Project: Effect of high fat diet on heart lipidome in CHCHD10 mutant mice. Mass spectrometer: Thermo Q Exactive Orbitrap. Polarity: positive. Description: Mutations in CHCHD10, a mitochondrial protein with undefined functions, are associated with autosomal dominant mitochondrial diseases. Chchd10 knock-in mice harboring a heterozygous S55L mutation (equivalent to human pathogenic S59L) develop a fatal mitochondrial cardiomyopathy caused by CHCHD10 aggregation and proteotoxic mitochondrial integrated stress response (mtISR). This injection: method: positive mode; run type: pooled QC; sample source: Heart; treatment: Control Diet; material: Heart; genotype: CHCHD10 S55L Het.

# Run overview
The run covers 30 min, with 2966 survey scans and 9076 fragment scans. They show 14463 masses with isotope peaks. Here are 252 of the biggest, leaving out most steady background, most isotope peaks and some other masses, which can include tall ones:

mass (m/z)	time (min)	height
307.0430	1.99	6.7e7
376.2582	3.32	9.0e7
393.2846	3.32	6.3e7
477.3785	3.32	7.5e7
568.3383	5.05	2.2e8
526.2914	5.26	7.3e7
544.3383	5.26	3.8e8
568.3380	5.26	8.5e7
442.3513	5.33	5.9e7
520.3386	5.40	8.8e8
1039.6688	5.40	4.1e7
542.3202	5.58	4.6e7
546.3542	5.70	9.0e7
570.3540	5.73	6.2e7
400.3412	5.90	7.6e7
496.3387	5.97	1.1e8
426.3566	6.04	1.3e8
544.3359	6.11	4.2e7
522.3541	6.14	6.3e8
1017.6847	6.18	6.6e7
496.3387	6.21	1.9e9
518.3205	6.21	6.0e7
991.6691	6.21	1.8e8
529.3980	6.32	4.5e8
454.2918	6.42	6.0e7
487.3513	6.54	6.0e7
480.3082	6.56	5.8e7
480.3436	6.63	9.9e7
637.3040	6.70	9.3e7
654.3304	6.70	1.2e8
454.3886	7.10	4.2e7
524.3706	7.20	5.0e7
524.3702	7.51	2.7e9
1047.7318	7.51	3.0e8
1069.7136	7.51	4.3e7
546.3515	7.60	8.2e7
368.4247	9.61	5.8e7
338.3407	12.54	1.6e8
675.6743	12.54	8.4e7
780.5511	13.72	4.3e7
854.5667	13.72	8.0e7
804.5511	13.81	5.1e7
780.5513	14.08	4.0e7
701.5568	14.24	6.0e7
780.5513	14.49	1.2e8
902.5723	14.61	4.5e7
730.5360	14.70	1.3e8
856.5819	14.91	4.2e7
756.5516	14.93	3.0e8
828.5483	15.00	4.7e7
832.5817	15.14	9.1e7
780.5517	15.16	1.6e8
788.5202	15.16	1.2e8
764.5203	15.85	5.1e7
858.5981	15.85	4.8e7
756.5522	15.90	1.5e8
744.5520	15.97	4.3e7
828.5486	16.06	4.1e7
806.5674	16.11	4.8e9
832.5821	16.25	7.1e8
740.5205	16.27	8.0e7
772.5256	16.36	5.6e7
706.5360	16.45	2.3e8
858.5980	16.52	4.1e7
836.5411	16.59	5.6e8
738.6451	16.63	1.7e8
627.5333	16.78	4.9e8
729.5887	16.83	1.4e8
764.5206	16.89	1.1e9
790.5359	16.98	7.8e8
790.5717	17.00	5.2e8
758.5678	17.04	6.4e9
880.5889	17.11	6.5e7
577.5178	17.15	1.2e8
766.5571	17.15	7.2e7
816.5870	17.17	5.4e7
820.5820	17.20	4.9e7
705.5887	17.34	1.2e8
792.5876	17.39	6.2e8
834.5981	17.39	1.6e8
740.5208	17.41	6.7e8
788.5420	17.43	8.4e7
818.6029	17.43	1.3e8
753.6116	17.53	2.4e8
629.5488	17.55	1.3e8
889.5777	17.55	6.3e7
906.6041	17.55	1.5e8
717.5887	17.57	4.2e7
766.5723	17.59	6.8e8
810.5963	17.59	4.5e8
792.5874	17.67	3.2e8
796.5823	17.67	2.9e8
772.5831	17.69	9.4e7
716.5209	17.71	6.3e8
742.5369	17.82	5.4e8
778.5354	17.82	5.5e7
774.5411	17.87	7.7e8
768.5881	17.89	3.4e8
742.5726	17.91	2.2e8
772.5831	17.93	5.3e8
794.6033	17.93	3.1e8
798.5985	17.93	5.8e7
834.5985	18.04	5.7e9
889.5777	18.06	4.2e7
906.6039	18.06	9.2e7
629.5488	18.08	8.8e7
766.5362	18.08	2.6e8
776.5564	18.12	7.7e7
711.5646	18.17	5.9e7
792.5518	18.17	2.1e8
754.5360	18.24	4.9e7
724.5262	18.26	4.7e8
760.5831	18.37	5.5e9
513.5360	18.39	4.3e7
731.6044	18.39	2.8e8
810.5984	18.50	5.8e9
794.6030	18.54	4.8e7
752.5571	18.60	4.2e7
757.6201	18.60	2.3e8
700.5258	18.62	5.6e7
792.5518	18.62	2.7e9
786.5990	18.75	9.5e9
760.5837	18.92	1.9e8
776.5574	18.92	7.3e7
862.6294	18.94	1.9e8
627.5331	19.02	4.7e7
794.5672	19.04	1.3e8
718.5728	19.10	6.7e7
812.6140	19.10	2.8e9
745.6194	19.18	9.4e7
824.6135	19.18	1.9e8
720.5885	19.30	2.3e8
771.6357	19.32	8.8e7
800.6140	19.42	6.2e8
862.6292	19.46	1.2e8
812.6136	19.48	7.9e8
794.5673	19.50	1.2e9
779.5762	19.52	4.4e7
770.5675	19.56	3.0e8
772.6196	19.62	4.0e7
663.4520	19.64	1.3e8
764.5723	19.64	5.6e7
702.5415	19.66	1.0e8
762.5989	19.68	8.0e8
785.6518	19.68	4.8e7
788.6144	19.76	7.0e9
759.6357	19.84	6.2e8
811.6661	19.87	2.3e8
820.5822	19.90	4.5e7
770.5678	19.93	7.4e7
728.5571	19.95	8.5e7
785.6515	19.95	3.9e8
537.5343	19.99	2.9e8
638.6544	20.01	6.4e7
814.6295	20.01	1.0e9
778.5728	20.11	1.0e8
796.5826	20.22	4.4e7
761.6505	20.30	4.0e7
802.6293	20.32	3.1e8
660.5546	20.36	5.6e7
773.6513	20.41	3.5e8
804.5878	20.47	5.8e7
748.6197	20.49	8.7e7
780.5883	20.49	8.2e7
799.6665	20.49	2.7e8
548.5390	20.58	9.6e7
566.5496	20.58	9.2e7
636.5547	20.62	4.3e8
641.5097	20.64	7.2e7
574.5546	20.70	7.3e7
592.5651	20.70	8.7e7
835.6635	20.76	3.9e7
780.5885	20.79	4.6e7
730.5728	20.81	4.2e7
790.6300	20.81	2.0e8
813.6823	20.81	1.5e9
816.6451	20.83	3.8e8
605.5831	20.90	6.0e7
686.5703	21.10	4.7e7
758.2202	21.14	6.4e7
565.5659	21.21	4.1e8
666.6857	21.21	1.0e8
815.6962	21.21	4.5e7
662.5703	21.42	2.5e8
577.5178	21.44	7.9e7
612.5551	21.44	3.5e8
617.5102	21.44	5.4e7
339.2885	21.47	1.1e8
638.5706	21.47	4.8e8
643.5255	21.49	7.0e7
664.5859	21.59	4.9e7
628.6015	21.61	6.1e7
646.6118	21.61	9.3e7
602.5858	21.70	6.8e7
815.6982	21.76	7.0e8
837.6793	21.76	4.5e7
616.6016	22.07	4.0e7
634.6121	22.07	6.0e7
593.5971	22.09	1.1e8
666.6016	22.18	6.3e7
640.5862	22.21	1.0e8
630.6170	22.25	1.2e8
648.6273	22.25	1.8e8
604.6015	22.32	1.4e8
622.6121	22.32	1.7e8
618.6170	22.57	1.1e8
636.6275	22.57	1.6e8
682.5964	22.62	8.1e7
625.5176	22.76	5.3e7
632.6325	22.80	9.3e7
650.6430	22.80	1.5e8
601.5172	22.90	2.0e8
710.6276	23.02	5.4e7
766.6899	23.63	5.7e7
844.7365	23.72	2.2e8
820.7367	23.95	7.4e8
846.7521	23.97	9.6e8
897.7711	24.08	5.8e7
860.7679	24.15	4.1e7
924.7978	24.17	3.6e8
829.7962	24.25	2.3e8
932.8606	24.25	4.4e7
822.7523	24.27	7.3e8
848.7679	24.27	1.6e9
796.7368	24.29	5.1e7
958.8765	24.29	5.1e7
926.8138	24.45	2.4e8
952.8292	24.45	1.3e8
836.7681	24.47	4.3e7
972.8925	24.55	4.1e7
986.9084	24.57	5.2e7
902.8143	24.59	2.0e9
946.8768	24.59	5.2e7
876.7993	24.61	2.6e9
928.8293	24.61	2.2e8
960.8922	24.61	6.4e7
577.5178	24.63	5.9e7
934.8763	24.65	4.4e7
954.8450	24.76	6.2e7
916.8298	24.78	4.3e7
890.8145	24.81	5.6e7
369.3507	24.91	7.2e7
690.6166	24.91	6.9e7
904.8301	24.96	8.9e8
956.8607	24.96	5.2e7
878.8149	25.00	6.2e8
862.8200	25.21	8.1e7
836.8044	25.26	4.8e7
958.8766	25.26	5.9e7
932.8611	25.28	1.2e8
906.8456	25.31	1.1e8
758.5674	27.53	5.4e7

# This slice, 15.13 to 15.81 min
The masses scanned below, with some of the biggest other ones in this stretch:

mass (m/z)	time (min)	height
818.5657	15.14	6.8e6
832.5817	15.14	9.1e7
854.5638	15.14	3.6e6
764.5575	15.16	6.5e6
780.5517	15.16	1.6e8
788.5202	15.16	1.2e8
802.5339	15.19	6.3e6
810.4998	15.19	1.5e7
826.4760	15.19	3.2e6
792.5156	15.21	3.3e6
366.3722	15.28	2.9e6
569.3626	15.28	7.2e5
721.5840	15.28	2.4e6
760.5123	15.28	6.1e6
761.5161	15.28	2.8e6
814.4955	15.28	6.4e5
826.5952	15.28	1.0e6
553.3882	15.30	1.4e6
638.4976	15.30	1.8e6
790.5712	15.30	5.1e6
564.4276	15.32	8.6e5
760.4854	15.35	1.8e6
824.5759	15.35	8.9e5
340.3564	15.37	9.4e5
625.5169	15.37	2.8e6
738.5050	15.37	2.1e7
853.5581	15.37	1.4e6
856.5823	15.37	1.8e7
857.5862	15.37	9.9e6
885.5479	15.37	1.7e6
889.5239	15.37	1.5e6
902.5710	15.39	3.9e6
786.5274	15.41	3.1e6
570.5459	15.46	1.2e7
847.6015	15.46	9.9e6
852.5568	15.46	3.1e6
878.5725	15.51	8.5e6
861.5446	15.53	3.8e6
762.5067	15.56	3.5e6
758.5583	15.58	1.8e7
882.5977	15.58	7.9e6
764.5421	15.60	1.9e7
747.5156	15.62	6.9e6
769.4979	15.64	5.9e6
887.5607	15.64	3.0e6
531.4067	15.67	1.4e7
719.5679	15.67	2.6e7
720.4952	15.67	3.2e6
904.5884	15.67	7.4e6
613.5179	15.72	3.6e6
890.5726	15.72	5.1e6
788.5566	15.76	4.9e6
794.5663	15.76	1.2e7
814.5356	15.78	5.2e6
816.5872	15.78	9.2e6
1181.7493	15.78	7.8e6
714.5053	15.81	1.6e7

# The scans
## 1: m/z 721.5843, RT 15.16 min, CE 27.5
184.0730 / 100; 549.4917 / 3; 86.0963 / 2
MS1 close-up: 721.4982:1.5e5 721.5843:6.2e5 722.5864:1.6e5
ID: Likely formula C39H81N2O7P ([M+H]+, ion C39H82N2O7P+).

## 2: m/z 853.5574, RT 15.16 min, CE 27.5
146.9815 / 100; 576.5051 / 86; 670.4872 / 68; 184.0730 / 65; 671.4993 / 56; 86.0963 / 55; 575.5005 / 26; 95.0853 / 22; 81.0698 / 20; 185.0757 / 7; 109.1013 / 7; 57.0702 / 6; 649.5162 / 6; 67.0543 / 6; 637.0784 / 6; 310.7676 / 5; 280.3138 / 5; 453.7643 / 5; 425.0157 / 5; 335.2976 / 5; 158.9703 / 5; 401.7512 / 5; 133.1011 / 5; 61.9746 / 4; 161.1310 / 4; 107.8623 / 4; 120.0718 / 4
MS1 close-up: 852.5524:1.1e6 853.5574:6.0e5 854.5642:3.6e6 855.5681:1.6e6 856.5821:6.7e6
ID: Low-mass fragments fit 109.1013 C8H13+, 95.0853 C7H11+, 86.0963 C5H12N+, 81.0698 C6H9+, 57.0702 C4H9+. No confident formula. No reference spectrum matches.

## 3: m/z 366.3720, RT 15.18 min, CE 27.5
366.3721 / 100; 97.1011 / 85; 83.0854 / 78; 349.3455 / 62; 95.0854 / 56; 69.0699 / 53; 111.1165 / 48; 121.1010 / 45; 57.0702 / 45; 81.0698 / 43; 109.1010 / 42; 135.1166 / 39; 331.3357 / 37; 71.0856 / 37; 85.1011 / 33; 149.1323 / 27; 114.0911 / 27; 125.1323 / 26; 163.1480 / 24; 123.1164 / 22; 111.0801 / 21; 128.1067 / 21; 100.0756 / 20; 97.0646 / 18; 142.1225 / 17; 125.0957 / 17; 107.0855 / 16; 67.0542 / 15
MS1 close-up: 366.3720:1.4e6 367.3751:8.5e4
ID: Losses from the precursor: NH3 to 349.3455, H2O + NH3 to 331.3357. Fragments: 349.3455 C24H45O+, 111.1165 C8H15+, 97.1011 C7H13+, 95.0854 C7H11+, 83.0854 C6H11+, 69.0699 C5H9+. Likely formula C24H47NO ([M+H]+, ion C24H48NO+). Class: Fatty Acyls.

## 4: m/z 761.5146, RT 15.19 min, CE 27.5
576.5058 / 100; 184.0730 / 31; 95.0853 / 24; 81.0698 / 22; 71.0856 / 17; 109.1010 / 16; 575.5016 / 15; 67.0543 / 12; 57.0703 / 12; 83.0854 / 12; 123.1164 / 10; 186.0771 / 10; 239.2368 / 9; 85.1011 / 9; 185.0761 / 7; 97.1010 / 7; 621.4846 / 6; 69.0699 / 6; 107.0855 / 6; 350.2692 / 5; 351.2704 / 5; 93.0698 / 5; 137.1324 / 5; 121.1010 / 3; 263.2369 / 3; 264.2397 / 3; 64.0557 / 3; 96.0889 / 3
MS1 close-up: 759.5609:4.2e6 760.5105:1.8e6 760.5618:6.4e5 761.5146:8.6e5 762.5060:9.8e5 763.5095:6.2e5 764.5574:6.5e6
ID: Low-mass fragments fit 109.1010 C8H13+, 95.0853 C7H11+, 81.0698 C6H9+, 71.0856 C5H11+, 67.0543 C5H7+. No confident formula. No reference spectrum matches.

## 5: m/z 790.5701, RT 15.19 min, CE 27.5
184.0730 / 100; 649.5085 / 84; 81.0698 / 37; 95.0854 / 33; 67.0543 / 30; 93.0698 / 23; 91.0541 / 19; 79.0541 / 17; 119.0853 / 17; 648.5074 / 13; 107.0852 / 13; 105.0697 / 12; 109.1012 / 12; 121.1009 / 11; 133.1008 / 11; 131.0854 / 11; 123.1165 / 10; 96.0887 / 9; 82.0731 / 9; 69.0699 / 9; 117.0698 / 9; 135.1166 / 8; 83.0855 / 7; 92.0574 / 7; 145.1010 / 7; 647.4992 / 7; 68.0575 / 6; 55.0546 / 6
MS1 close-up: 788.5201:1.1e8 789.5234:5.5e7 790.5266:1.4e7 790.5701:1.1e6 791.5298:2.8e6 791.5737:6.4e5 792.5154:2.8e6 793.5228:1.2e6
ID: Probably PC O-38:7, C46H80NO7P, as [M+H]+. A better scan would help confirm this. The spectrum may be mixed.

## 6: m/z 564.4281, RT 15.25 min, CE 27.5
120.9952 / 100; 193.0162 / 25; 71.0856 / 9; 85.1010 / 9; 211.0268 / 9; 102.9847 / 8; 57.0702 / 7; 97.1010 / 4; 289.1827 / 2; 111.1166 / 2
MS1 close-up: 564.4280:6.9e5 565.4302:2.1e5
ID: Fragment formulas: 193.0162 C6H9O5S+, 120.9952 C3H5O3S+. Composition C30H62NO6S+; not identified further.

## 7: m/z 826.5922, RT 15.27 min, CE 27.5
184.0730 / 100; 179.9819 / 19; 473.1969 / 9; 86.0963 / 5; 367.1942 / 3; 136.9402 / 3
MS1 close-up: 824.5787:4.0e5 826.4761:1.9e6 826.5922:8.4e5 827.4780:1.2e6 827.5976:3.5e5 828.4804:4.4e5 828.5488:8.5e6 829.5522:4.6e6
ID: Probably PC 38:4;O, C46H84NO9P, as [M+H]+. The spectrum may be mixed.

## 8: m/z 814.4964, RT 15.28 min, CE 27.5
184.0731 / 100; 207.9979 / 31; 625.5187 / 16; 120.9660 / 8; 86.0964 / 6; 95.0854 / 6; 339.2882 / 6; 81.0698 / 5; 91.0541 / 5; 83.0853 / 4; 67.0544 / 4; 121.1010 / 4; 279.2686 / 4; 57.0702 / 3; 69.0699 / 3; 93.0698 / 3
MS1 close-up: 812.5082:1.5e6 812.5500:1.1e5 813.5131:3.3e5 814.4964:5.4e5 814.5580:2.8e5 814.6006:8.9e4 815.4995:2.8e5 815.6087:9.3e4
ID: Tentative composition C44H74NNaO9P+. Another ion of the same compound would help confirm this.

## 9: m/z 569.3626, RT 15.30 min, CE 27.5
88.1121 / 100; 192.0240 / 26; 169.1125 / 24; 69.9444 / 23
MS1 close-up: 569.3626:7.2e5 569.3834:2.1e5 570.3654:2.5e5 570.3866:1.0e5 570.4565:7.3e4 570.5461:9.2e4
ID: Composition C30H58KO5S+; not identified further. Another ion of the same compound would help confirm this.

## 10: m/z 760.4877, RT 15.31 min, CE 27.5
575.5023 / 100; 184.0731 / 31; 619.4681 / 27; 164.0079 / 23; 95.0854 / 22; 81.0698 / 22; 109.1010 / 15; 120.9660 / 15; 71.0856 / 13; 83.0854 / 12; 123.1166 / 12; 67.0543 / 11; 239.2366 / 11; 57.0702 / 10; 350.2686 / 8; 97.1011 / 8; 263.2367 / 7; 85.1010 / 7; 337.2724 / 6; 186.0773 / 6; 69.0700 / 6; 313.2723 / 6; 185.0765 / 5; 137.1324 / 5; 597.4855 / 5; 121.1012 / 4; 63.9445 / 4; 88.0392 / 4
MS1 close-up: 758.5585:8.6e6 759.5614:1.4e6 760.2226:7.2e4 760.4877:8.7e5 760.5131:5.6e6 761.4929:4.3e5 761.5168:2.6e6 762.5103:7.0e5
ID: Composition C41H72NNaO8P+; not identified further. Class: Glycerophospholipids. Another ion of the same compound would help confirm this.

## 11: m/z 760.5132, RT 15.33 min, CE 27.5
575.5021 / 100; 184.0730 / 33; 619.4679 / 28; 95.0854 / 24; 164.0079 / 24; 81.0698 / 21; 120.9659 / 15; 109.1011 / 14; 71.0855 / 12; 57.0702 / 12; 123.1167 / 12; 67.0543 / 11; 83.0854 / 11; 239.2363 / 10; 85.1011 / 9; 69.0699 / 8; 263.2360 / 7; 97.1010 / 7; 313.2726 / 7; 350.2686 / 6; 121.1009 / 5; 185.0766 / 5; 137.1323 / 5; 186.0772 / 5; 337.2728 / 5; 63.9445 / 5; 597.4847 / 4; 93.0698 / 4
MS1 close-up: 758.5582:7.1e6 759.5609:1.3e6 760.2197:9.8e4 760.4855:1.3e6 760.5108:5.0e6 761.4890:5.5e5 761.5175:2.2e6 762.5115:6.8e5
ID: Fragments: 619.4679 C34H68O7P+, 575.5021 C37H67O4+, 95.0854 C7H11+. [M+H]+ of PS 34:2, C40H74NO10P (rule-based lipid annotation). Only the total of carbons and double bonds is known.

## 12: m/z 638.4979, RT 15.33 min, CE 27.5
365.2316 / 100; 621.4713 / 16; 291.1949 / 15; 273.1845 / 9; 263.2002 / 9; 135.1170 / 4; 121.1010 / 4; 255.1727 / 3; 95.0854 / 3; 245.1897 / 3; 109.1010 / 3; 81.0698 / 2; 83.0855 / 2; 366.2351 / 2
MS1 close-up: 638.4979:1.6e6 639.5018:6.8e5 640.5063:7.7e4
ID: Fragments: 621.4713 C37H65O7+, 365.2316 C21H33O5+. Likely formula C37H64O7 ([M+NH4]+, ion C37H68NO7+).

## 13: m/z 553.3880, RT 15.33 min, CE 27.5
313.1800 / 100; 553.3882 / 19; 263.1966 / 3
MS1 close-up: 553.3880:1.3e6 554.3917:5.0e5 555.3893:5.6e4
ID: Likely CCCCCCCCCCCCOC(=O)CCSCCC(=O)OCCCCCCC(O)CCCCC or a close isomer (C30H58O5S, [M+Na]+). Class: Carboxylic acids and derivatives. Another ion of the same compound would help confirm this.

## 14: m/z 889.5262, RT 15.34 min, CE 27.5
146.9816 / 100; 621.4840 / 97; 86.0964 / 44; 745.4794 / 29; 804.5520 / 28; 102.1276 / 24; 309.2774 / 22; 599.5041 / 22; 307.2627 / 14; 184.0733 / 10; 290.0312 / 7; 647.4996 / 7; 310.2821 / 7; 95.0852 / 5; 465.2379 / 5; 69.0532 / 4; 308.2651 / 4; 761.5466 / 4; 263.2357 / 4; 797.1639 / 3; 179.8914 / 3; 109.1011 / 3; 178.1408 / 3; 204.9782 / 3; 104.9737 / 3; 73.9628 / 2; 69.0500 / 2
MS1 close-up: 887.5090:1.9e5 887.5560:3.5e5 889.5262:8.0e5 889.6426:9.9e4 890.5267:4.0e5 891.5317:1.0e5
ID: Low-mass fragments fit 102.1276 C6H16N+, 86.0964 C5H12N+. No confident formula. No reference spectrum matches.

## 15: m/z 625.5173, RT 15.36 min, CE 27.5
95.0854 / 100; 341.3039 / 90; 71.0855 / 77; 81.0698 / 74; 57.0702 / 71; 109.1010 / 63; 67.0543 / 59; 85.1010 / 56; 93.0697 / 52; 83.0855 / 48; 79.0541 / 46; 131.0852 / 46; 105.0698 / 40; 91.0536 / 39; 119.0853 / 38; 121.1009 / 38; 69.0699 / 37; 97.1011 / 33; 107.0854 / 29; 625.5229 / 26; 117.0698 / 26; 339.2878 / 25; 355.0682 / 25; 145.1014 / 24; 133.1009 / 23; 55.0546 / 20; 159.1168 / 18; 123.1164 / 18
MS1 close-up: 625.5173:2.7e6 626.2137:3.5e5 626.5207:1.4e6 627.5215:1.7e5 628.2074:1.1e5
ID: Fragments: 341.3039 C21H41O3+, 95.0854 C7H11+. Composition C41H69O4+; not identified further. Class: Glycerolipids.

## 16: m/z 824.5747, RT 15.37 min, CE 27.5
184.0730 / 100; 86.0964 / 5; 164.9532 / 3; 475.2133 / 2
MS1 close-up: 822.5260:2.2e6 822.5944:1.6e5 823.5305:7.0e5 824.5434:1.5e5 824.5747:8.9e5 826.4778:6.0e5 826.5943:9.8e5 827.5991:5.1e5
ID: [M+H]+ of PC 38:5;O, C46H82NO9P.

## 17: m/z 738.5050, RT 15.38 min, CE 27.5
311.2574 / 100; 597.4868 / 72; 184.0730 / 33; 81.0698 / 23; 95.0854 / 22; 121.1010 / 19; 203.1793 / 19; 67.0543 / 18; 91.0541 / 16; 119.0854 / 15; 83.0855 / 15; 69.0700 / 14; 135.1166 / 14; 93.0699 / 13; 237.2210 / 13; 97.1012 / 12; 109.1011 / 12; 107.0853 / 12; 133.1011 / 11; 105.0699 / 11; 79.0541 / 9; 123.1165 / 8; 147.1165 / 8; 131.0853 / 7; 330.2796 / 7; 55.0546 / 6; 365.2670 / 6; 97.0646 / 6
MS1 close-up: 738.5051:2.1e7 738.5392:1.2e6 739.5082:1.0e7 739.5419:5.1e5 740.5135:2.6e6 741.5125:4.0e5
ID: Fragment formulas: 597.4868 C39H65O4+, 311.2574 C19H35O3+, 203.1793 C15H23+, 121.1010 C9H13+, 95.0854 C7H11+, 81.0698 C6H9+. Composition C41H73NO8P+; not identified further. Class: Glycerophospholipids.

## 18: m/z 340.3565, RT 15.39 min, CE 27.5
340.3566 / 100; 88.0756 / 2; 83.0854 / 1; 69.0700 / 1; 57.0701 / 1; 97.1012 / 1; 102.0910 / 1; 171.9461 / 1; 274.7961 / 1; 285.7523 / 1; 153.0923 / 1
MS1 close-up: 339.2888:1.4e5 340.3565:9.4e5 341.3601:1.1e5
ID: Fragment formulas: 88.0756 C4H10NO+, 83.0854 C6H11+. Composition C22H46NO+; not identified further.
Possible structures for C22H45NO [M+H]+ (probability):
- Docosanamide, CCCCCCCCCCCCCCCCCCCCCC(N)=O 0.43
- none of these 0.57

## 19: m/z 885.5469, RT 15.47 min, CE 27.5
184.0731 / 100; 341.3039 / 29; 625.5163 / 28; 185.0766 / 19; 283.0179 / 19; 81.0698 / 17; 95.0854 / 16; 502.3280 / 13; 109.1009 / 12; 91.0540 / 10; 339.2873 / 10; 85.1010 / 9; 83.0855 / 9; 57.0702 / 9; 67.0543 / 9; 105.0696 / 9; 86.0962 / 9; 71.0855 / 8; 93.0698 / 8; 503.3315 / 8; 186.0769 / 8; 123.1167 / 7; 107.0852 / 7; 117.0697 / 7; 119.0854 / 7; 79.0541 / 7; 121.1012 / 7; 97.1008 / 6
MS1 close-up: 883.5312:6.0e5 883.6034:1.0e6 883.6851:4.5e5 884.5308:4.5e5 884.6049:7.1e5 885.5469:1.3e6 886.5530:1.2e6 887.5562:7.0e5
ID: Low-mass fragments fit 109.1009 C8H13+, 95.0854 C7H11+, 91.0540 C7H7+, 85.1010 C6H13+, 81.0698 C6H9+. No confident formula. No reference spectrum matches.

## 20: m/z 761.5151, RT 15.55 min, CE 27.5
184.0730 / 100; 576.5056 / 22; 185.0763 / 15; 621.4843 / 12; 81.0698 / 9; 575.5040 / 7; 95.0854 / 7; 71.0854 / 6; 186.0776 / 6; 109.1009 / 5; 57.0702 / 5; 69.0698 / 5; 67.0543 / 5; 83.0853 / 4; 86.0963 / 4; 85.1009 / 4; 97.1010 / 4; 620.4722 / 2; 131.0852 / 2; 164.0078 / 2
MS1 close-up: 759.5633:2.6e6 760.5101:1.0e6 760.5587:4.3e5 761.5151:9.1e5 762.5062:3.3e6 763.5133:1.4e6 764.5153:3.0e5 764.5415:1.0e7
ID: Low-mass fragments fit 109.1009 C8H13+, 95.0854 C7H11+, 81.0698 C6H9+, 71.0854 C5H11+, 57.0702 C4H9+. No confident formula. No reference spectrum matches.

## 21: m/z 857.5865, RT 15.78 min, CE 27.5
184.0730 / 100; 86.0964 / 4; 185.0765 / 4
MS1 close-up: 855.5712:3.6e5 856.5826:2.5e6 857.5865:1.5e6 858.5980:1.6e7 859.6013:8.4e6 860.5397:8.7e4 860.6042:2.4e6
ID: [M+H]+ of PC 42:9, C50H82NO8P. What was isolated is the M+1 isotope of that ion.

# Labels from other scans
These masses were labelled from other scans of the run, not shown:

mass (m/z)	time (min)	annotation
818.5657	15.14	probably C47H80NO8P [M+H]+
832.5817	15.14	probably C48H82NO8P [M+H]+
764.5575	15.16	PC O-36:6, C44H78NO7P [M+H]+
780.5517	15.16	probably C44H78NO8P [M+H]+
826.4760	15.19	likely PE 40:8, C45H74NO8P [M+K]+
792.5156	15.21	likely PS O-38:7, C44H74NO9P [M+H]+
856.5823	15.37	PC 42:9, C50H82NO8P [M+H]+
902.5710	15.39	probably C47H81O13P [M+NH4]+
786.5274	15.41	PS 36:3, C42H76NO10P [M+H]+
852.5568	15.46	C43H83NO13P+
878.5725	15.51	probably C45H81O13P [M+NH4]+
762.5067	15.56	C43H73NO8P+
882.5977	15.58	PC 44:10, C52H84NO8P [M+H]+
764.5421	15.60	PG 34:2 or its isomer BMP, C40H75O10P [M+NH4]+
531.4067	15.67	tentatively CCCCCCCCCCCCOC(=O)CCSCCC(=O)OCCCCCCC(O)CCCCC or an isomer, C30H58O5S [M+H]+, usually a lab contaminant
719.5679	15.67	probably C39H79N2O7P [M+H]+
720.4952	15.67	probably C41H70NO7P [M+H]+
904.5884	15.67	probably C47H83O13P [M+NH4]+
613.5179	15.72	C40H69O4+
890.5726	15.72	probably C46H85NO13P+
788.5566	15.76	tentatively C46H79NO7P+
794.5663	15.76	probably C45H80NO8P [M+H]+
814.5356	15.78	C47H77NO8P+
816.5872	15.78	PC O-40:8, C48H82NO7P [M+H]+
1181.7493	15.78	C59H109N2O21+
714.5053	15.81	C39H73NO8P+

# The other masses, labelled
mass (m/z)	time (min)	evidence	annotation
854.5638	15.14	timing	probably [M+Na]+ of the molecule that gives 832.5817 (C48H82NO8P)
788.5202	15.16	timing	probably [M+H]+ of the molecule that gives 826.4760 (likely PE 40:8)
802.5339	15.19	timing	probably [M+Na]+ of the molecule that gives 780.5517 (C44H78NO8P)
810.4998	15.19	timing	probably [M+Na]+ of the molecule that gives 826.4760 (likely PE 40:8)
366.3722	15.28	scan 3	probably C24H47NO [M+H]+
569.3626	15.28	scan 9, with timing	probably [M+K]+ of the molecule that gives 553.3882 (likely CCCCCCCCCCCCOC(=O)CCSCCC(=O)OCCCCCCC(O)CCCCC or an isomer), usually a lab contaminant
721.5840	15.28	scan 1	probably C39H81N2O7P [M+H]+
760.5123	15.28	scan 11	PS 34:2, C40H74NO10P [M+H]+
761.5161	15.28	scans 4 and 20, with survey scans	probably an isotope peak of 760.5123
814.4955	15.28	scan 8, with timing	probably [M+Na]+ of the molecule that gives 792.5156 (likely PS O-38:7)
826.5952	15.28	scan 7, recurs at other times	likely PC 38:4;O, C46H84NO9P [M+H]+ (the spectrum may be mixed) (perhaps background, or a peak's tail)
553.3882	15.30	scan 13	likely CCCCCCCCCCCCOC(=O)CCSCCC(=O)OCCCCCCC(O)CCCCC or an isomer, C30H58O5S [M+Na]+, usually a lab contaminant
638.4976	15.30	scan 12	probably C37H64O7 [M+NH4]+
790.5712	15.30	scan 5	likely PC O-38:7, C46H80NO7P [M+H]+ (the spectrum may be mixed)
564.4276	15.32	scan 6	C30H62NO6S+
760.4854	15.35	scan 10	probably C41H72NNaO8P+
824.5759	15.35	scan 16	PC 38:5;O, C46H82NO9P [M+H]+
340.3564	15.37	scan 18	C22H46NO+
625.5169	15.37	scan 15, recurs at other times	C41H69O4+ (perhaps background, or a peak's tail)
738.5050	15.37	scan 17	C41H73NO8P+
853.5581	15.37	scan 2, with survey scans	probably an isotope peak of 852.5568
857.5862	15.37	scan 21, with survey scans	probably an isotope peak of 856.5823
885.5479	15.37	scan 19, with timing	probably [M+H]+ of the molecule that gives 902.5710 (C47H81O13P)
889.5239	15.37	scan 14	unlabelled
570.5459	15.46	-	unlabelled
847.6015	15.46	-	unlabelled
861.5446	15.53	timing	probably [M+H]+ of the molecule that gives 878.5725 (C45H81O13P)
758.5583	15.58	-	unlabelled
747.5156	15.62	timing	probably [M+H]+ of the molecule that gives 764.5421 (PG 34:2 or its isomer BMP)
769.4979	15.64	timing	probably [M+Na]+ of the molecule that gives 764.5421 (PG 34:2 or its isomer BMP)
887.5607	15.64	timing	probably [M+H]+ of the molecule that gives 904.5884 (C47H83O13P)

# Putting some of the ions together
- At 15.14 min, 2 masses probably come from one molecule, C48H82NO8P: 832.5817 [M+H]+ and 854.5638 [M+Na]+.
- At 15.16 min, 2 masses probably come from one molecule, C44H78NO8P: 780.5517 [M+H]+ and 802.5339 [M+Na]+.
- At 15.19 min, 3 masses probably come from one molecule, likely PE 40:8 (C45H74NO8P): 826.4760 [M+K]+, 788.5202 [M+H]+ and 810.4998 [M+Na]+.
- At 15.21 min, 2 masses probably come from one molecule, likely PS O-38:7 (C44H74NO9P): 792.5156 [M+H]+ and 814.4955 [M+Na]+.
- At 15.30 min, 2 masses probably come from one molecule, likely CCCCCCCCCCCCOC(=O)CCSCCC(=O)OCCCCCCC(O)CCCCC or an isomer (C30H58O5S), usually a lab contaminant: 553.3882 [M+Na]+ and 569.3626 [M+K]+.
- At 15.39 min, 2 masses probably come from one molecule, C47H81O13P: 902.5710 [M+NH4]+ and 885.5479 [M+H]+.
- At 15.51 min, 2 masses probably come from one molecule, C45H81O13P: 878.5725 [M+NH4]+ and 861.5446 [M+H]+.
- At 15.60 min, 3 masses probably come from one molecule, PG 34:2 or its isomer BMP (C40H75O10P): 764.5421 [M+NH4]+, 747.5156 [M+H]+ and 769.4979 [M+Na]+.
- At 15.67 min, 2 masses probably come from one molecule, C47H83O13P: 904.5884 [M+NH4]+ and 887.5607 [M+H]+.